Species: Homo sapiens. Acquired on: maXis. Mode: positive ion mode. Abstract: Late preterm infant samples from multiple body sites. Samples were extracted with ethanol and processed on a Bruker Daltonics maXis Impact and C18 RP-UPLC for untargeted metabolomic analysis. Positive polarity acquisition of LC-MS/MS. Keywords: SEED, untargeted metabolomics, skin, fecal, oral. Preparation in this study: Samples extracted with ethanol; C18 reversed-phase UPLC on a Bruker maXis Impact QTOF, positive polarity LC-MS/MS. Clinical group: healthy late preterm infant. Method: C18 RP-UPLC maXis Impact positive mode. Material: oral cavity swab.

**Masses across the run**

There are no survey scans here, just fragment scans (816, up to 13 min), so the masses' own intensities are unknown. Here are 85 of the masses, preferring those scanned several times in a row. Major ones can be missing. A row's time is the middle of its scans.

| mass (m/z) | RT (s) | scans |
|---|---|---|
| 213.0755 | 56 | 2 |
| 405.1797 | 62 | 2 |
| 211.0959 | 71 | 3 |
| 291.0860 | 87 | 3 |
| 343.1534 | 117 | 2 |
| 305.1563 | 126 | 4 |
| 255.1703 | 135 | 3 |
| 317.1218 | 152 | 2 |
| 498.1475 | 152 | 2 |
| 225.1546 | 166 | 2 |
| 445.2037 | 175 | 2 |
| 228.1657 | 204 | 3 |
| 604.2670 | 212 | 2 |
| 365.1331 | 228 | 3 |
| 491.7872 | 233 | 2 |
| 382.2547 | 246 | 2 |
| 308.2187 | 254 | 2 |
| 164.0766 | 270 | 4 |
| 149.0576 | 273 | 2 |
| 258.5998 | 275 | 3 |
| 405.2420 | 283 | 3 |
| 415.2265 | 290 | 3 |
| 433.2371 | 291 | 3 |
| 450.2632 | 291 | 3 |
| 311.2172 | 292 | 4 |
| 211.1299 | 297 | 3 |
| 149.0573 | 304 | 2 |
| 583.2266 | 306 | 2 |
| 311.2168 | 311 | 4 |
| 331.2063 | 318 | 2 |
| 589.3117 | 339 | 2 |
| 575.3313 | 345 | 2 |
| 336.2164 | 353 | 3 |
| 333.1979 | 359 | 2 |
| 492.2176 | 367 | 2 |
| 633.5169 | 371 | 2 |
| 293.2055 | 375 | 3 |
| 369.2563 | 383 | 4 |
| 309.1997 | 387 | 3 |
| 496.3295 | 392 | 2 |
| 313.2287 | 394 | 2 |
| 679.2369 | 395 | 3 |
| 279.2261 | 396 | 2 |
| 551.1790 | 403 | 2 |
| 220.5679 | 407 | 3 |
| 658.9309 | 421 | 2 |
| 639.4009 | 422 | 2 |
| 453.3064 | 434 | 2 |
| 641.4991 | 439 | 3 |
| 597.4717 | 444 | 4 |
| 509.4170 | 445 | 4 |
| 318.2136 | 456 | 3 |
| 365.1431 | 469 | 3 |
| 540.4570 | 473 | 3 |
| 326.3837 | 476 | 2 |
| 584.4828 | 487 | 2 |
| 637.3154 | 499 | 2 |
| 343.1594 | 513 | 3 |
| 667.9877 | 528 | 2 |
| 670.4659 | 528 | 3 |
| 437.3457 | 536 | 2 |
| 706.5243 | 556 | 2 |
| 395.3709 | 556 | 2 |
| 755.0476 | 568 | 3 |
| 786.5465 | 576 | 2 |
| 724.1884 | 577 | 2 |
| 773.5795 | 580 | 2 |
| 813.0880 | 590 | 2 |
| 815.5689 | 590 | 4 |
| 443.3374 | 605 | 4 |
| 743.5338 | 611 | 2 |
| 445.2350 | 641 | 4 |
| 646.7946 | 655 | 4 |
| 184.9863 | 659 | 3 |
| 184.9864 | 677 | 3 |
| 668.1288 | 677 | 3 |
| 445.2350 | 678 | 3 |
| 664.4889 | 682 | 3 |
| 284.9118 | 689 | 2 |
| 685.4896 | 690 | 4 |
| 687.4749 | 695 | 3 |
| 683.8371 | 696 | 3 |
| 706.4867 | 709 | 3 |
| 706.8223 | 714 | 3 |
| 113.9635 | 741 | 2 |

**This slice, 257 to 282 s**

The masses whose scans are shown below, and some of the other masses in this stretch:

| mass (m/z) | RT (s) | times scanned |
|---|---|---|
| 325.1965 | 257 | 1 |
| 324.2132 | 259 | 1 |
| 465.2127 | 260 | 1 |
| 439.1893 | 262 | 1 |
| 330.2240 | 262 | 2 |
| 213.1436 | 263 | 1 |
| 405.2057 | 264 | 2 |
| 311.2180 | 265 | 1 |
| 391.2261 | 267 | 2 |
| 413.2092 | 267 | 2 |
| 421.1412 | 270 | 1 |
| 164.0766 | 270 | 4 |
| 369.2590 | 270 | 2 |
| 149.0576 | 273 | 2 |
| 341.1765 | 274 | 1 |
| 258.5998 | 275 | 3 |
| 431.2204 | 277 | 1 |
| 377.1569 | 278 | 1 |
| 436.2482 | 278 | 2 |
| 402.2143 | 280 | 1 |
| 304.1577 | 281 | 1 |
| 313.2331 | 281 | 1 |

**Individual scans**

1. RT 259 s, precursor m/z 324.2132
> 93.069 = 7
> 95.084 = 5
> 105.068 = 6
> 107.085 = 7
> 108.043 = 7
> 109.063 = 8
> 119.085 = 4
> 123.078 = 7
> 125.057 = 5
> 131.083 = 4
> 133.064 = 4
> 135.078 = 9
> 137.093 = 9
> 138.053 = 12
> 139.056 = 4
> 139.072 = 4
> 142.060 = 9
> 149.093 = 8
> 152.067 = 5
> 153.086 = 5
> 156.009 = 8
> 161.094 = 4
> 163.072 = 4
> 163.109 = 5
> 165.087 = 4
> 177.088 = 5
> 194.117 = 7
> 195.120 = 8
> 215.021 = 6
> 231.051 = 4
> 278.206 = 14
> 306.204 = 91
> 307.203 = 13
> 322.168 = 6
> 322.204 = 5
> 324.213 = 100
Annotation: Likely formula C18H29NO4 ([M+H]+, ion C18H30NO4+). This scan alone may not settle the call.
Peak assignments: 93.069 C7H9+; 95.084 C7H11+; 105.068 C8H9+; 107.085 C8H11+; 108.043 C6H6NO+; 109.063 C7H9O+; 119.085 C9H11+; 123.078 C8H11O+; 133.064 C9H9O+ (loss of C9H21NO3); 135.078 C9H11O+ (loss of C9H19NO3); 138.053 C7H8NO2+ (loss of C11H22O2); 149.093 C10H13O+ (loss of C8H17NO3); 161.094 C11H13O+ (loss of C7H17NO3); 177.088 C11H13O2+ (loss of C7H17NO2); 194.117 C11H16NO2+ (loss of C7H14O2); 306.204 C18H28NO3+ (loss of H2O); 324.213 C18H30NO4+ (precursor)

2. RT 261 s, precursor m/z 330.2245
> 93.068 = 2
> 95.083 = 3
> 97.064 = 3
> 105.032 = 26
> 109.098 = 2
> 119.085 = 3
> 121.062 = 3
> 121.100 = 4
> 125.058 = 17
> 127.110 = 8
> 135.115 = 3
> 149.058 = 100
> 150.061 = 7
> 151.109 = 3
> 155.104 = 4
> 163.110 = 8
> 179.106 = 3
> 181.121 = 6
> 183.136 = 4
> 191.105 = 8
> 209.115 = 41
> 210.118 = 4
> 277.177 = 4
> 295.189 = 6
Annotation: Likely formula C17H28O5 ([M+NH4]+, ion C17H32NO5+). This scan alone may not settle the call.
Peak assignments: 105.032 C7H5O+; 125.058 C7H9O2+; 127.110 C8H15O+; 149.058 C9H9O2+; 163.110 C11H15O+; 181.121 C11H17O2+ (loss of C6H15NO3); 295.189 C17H27O4+ (loss of H2O + NH3)

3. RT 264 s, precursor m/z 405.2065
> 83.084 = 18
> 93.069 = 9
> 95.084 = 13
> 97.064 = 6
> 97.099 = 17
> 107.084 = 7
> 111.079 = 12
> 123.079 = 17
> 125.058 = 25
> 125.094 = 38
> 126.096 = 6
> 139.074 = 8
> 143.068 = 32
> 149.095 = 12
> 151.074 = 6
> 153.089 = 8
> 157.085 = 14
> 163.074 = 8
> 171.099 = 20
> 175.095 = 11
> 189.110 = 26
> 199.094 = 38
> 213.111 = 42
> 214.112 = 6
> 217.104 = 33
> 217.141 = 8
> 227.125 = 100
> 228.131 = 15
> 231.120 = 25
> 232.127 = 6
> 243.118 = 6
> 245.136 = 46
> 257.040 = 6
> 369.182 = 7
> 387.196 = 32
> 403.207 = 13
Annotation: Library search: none. Tentative formulas, best first: C18H33N2O6S+, score 0.15. Precursor loses H2O to 387.196. By mass alone: 97.099 C7H13+, 83.084 C6H11+.

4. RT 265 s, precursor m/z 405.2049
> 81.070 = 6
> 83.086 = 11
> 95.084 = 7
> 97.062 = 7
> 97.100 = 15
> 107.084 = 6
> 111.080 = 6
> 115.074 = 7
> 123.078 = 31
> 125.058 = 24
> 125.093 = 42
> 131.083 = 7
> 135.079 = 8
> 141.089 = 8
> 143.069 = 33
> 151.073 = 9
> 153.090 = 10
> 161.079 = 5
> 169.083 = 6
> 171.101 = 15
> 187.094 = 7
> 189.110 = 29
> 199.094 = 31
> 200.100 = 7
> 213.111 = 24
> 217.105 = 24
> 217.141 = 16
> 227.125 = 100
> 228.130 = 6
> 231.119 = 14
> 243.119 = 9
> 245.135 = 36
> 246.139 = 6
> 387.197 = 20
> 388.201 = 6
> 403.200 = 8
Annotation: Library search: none. Tentative formulas, best first: C21H34NaO4S+, score 0.09. By mass alone: 97.100 C7H13+, 83.086 C6H11+.

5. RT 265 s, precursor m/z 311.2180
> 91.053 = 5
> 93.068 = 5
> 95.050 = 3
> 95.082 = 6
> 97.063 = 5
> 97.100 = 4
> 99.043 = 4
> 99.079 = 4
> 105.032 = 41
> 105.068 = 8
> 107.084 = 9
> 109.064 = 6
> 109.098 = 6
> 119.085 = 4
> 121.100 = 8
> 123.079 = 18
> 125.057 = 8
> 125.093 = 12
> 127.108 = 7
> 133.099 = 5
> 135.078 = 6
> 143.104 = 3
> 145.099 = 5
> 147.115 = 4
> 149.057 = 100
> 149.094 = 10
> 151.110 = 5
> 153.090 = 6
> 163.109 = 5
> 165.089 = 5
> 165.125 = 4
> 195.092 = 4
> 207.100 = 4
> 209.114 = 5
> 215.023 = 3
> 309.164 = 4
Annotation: Best ion formula, uncertain: C18H31O4+.
Peak assignments: 91.053 C7H7+; 93.068 C7H9+; 97.063 C6H9O+; 99.043 C5H7O2+; 105.032 C7H5O+; 105.068 C8H9+; 107.084 C8H11+; 109.064 C7H9O+; 121.100 C9H13+ (loss of C9H18O4); 123.079 C8H11O+ (loss of C10H20O3); 125.057 C7H9O2+ (loss of C11H22O2); 133.099 C10H13+ (loss of C8H18O4); 135.078 C9H11O+ (loss of C9H20O3); 145.099 C11H13+; 149.057 C9H9O2+; 149.094 C10H13O+ (loss of C8H18O3); 151.110 C10H15O+ (loss of C8H16O3); 153.090 C9H13O2+ (loss of C9H18O2); 165.089 C10H13O2+ (loss of C8H18O2); 165.125 C11H17O+ (loss of C7H14O3); 209.114 C12H17O3+ (loss of C6H14O)

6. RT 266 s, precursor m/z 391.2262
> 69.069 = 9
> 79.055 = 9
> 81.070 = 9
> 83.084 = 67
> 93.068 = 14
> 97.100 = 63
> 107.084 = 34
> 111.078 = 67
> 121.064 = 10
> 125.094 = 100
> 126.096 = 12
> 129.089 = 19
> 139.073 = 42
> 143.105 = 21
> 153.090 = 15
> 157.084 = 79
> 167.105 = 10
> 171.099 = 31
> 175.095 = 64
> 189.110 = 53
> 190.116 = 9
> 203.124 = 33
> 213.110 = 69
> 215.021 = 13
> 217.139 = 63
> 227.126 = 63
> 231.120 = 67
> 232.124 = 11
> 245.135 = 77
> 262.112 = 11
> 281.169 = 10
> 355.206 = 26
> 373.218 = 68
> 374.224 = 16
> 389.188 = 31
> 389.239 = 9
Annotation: [M+H]+ of C20H32F2O5; probably Lubiprostone, CCCCC(F)(F)C1(O)CCC2C(CC(=O)C2CCCCCCC(=O)O)O1 or a near isomer. This scan alone may not settle the call.
Chance of each structure for C20H32F2O5 [M+H]+: Lubiprostone, CCCCC(F)(F)C1(O)CCC2C(CC(=O)C2CCCCCCC(=O)O)O1 10%; something else 90%
Peak assignments: 69.069 C5H9+; 81.070 C6H9+; 83.084 C6H11+; 93.068 C7H9+; 97.100 C7H13+; 111.078 C7H11O+; 125.094 C8H13O+; 129.089 C7H13O2+; 139.073 C8H11O2+; 143.105 C8H15O2+; 157.084 C8H13O3+; 167.105 C10H15O2+; 175.095 C8H15O4+; 189.110 C9H17O4+; 217.139 C12H19F2O+ (loss of C8H14O4); 281.169 C17H23F2O+; 355.206 C20H29F2O3+ (loss of 2 H2O); 373.218 C20H31F2O4+ (loss of H2O)

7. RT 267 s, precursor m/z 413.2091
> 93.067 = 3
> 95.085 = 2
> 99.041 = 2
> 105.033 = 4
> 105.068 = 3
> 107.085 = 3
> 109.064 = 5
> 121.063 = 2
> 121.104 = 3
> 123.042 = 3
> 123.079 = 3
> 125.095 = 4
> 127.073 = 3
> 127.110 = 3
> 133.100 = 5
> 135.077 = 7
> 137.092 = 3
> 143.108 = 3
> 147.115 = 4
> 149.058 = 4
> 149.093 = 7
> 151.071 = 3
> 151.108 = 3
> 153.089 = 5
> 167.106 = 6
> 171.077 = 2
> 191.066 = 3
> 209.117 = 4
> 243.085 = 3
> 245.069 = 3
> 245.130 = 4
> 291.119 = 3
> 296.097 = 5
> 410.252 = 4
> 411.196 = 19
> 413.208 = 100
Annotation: Appears at about the same time as scan 6, and the two masses fit one molecule, C20H32F2O5, as [M+H]+ there and [M+Na]+ here. Without that clue: Best ion formula, uncertain: C20H33N2O5S+. This scan alone may not settle the call.
Peak assignments: 93.067 C2H9N2O2+; 95.085 C7H11+; 105.033 C7H5O+; 105.068 C8H9+; 107.085 C8H11+; 109.064 C7H9O+; 121.063 C8H9O+; 123.042 C7H7O2+; 123.079 C8H11O+; 125.095 C8H13O+; 127.073 C7H11O2+; 127.110 C8H15O+; 133.100 C10H13+; 135.077 C4H11N2O3+; 137.092 C4H13N2O3+; 147.115 C11H15+; 149.058 C9H9O2+; 151.071 C4H11N2O4+; 151.108 C5H15N2O3+; 153.089 C9H13O2+; 167.106 C10H15O2+; 171.077 C7H11N2O3+; 191.066 C6H11N2O5+; 209.117 C12H17O3+; 291.119 C16H19O5+; 413.208 C20H33N2O5S+ (precursor)

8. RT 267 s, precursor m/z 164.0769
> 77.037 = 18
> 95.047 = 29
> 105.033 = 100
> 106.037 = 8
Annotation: Ion formula C10H11O2+; adduct and structure open. The selected precursor is its M+1 isotope peak.

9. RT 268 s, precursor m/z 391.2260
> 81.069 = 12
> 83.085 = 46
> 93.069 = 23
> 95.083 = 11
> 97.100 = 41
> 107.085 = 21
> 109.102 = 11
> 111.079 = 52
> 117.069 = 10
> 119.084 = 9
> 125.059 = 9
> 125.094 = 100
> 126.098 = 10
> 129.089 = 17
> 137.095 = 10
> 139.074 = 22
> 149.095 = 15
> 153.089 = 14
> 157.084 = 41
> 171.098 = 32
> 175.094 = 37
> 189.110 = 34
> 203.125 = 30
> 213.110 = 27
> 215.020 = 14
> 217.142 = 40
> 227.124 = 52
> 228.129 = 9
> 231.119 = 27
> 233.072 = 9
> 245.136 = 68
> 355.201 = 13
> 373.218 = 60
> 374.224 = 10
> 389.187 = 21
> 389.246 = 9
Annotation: [M+H]+ of C20H32F2O5; probably Lubiprostone, CCCCC(F)(F)C1(O)CCC2C(CC(=O)C2CCCCCCC(=O)O)O1 or a near isomer. This scan alone may not settle the call.
Chance of each structure for C20H32F2O5 [M+H]+: Lubiprostone, CCCCC(F)(F)C1(O)CCC2C(CC(=O)C2CCCCCCC(=O)O)O1 11%; something else 89%
Peak assignments: 81.069 C6H9+; 83.085 C6H11+; 95.083 C7H11+; 97.100 C7H13+; 109.102 C8H13+; 111.079 C7H11O+; 119.084 C9H11+; 125.094 C8H13O+; 129.089 C7H13O2+; 139.074 C8H11O2+; 153.089 C9H13O2+; 157.084 C8H13O3+; 171.098 C10H13F2+; 217.142 C11H21O4+ (loss of C9H12F2O); 231.119 C12H17F2O2+ (loss of C8H16O3); 373.218 C20H31F2O4+ (loss of H2O)

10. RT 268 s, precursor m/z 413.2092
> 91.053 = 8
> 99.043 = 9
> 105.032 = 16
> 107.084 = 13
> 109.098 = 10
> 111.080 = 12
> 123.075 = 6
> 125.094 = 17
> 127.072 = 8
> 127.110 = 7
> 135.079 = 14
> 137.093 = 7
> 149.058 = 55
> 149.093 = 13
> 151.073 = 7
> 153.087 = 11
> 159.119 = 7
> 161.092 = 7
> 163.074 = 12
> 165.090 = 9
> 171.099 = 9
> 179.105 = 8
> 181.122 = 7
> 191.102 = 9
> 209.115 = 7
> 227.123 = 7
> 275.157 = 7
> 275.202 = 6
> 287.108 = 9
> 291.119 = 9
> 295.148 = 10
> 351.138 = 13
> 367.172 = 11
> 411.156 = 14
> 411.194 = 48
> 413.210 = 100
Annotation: Comes out with scan 6, and the two masses fit one molecule, C20H32F2O5, as [M+H]+ there and [M+Na]+ here. From this scan alone: Likely latrunculin B, CC1=CC(=O)OC2CC(CCC(C)C=CCC1)OC(O)(C1CSC(=O)N1)C2 (C20H29NO5S, [M+NH4]+). This scan alone may not settle the call.
Chance of each structure for C20H29NO5S [M+NH4]+: latrunculin B, CC1=CC(=O)OC2CC(CCC(C)C=CCC1)OC(O)(C1CSC(=O)N1)C2 73%; something else 27%
Peak assignments: 91.053 C7H7+; 99.043 C5H7O2+; 105.032 C7H5O+; 107.084 C8H11+; 111.080 C7H11O+; 123.075 C3H11N2O3+; 125.094 C8H13O+; 127.110 C8H15O+; 135.079 C9H11O+; 149.058 C9H9O2+; 149.093 C5H13N2O3+; 151.073 C9H11O2+; 153.087 C4H13N2O4+; 159.119 C9H19S+; 161.092 C6H13N2O3+; 163.074 C10H11O2+; 165.090 C10H13O2+; 171.099 C9H15O3+; 179.105 C11H15O2+; 181.122 C11H17O2+; 191.102 C7H15N2O4+; 209.115 C12H17O3+; 227.123 C11H19N2OS+ (loss of C9H14O4); 287.108 C17H19O2S+; 291.119 C16H19O5+; 295.148 C15H23N2O2S+ (loss of C5H10O3); 351.138 C17H23N2O4S+; 413.210 C20H33N2O5S+ (precursor)

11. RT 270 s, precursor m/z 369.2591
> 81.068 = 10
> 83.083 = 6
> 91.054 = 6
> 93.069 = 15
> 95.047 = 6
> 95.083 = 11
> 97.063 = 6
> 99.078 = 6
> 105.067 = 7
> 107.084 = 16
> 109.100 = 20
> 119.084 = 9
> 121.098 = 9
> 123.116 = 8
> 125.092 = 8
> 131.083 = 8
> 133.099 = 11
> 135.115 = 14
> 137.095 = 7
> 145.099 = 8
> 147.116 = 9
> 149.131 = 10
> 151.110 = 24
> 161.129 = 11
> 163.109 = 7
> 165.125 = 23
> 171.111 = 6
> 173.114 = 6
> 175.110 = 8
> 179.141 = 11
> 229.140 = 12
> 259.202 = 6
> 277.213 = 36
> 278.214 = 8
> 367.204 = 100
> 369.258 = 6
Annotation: Likely formula C21H36O5 ([M+H]+, ion C21H37O5+).
Peak assignments: 81.068 C6H9+; 91.054 C7H7+; 93.069 C7H9+; 95.083 C7H11+; 97.063 C6H9O+; 99.078 C6H11O+; 105.067 C8H9+; 107.084 C8H11+; 109.100 C8H13+; 119.084 C9H11+; 123.116 C9H15+; 131.083 C10H11+; 133.099 C10H13+; 135.115 C10H15+; 137.095 C9H13O+; 145.099 C11H13+; 147.116 C11H15+; 149.131 C11H17+; 151.110 C10H15O+; 163.109 C11H15O+; 165.125 C11H17O+; 173.114 C9H17O3+ (loss of C12H20O2); 175.110 C12H15O+; 179.141 C12H19O+ (loss of C9H18O4); 229.140 C12H21O4+ (loss of C9H16O); 259.202 C18H27O+; 277.213 C18H29O2+ (loss of C3H8O3); 369.258 C21H37O5+ (precursor)

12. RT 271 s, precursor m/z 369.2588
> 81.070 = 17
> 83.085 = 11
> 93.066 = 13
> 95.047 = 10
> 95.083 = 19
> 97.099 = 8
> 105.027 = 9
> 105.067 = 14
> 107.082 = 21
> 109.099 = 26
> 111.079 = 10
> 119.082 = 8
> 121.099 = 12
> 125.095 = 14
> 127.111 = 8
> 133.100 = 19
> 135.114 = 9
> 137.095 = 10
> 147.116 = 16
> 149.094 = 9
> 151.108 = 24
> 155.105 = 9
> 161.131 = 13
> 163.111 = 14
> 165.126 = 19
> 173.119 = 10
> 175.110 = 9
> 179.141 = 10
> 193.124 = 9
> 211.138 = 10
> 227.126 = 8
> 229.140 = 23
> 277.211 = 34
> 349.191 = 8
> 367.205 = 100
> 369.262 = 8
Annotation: Best ion formula, uncertain: C21H37O5+.

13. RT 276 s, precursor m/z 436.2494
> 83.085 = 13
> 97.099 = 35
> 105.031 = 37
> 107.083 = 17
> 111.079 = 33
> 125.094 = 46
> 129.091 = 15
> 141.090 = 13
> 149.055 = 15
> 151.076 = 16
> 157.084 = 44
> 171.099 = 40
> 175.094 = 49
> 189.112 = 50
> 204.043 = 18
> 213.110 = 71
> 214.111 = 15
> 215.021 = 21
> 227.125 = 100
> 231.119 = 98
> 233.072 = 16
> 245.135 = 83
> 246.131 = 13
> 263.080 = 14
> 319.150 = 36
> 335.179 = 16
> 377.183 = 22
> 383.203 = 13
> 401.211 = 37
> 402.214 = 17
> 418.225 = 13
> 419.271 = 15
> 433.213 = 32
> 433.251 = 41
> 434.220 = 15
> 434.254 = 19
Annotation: Best ion formula, uncertain: C20H38NO9+.
Peak assignments: 83.085 C6H11+; 97.099 C7H13+; 105.031 C7H5O+; 107.083 C8H11+; 111.079 C7H11O+; 125.094 C8H13O+; 129.091 C7H13O2+; 141.090 C8H13O2+; 151.076 C9H11O2+; 157.084 C8H13O3+; 171.099 C9H15O3+; 175.094 C8H15O4+; 189.112 C9H17O4+; 213.110 C11H17O4+; 227.125 C12H19O4+; 245.135 C12H21O5+ (loss of C8H17NO4); 246.131 C11H20NO5+ (loss of C9H18O4); 319.150 C18H23O5+; 377.183 C17H29O9+ (loss of C3H9N); 383.203 C20H31O7+ (loss of 2 H2O + NH3); 401.211 C20H33O8+ (loss of H2O + NH3)

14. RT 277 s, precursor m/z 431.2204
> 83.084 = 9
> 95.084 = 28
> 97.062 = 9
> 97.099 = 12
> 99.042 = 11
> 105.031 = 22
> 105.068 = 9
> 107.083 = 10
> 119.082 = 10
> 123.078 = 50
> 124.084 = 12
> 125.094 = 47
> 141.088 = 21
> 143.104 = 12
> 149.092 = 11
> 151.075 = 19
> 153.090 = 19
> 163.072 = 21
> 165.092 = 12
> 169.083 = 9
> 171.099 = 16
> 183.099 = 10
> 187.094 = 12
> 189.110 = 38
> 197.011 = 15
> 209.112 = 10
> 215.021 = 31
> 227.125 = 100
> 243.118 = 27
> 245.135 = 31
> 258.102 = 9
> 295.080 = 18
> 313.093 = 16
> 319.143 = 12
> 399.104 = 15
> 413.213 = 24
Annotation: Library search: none. No confident formula. By mass alone: 97.099 C7H13+, 83.084 C6H11+.

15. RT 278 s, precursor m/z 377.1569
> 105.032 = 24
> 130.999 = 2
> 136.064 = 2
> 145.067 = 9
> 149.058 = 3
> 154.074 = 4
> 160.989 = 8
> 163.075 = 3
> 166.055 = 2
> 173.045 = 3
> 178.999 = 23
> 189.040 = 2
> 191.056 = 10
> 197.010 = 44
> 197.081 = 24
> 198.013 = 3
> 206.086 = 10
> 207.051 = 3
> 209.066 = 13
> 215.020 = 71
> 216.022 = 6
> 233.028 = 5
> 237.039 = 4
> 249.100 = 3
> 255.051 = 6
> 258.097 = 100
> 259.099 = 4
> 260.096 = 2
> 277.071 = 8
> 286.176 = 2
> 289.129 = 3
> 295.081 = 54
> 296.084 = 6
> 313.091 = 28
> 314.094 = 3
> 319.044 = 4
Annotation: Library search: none. Tentative formulas, best first: C16H29N2O4S2+, score 0.08.

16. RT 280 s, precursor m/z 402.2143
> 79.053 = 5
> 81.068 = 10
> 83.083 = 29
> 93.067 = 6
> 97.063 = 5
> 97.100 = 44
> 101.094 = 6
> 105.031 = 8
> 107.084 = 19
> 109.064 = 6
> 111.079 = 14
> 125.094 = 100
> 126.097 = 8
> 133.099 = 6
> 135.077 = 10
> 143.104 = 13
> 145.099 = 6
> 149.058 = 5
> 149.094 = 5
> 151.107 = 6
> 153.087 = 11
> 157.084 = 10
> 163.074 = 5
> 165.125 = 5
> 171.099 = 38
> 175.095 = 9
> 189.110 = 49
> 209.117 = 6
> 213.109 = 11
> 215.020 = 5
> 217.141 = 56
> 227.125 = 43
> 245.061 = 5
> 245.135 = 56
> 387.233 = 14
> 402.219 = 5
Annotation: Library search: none. No confident formula. By mass alone: 97.100 C7H13+.

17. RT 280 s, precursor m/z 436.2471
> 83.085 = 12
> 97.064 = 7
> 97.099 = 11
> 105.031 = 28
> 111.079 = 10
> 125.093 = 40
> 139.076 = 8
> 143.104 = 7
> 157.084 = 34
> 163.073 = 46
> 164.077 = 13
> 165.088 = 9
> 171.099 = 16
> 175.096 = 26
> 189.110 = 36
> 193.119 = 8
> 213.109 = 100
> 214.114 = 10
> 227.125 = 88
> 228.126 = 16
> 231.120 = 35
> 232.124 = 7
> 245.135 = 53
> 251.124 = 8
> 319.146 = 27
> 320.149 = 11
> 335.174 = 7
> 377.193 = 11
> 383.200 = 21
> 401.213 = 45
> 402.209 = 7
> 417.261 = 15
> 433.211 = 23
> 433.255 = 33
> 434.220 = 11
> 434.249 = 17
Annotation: Best ion formula, uncertain: C24H38NO4S+. This scan alone may not settle the call.
Peak assignments: 83.085 C6H11+; 97.064 C6H9O+; 97.099 C7H13+; 105.031 C7H5O+; 111.079 C7H11O+; 139.076 C8H11O2+; 157.084 C8H13O3+; 163.073 C10H11O2+; 165.088 C10H13O2+; 171.099 C9H15O3+; 175.096 C8H15O4+; 189.110 C9H17O4+; 213.109 C11H17O4+; 227.125 C12H19O4+; 231.120 C15H19S+; 245.135 C16H21S+ (loss of C8H17NO4); 251.124 C14H19O4+ (loss of C10H19NS); 319.146 C22H23S+; 383.200 C24H31O2S+ (loss of 2 H2O + NH3); 401.213 C24H33O3S+ (loss of H2O + NH3); 402.209 C23H32NO3S+

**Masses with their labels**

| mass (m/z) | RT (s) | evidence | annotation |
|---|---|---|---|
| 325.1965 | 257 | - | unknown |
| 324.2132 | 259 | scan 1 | probably C18H29NO4 [M+H]+ |
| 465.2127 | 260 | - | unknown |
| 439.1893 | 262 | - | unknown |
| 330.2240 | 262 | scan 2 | probably C17H28O5 [M+NH4]+ |
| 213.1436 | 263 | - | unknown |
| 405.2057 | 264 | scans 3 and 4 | unknown |
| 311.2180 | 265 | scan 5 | tentatively C18H31O4+ |
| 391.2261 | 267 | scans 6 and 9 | likely Lubiprostone or an isomer, C20H32F2O5 [M+H]+ |
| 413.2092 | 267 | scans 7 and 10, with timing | likely latrunculin B, C20H29NO5S [M+NH4]+, though it may just be [M+Na]+ of the molecule that gives 391.2261 (likely Lubiprostone or an isomer) |
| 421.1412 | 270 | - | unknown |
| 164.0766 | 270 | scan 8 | perhaps an isotope peak of C10H11O2+ |
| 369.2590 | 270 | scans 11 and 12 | probably C21H36O5 [M+H]+ |
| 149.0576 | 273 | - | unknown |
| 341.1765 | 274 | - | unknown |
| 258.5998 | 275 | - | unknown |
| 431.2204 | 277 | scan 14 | unknown |
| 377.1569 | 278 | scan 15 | unknown |
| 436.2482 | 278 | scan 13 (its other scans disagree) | tentatively C20H38NO9+ |
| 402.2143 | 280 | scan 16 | unknown |
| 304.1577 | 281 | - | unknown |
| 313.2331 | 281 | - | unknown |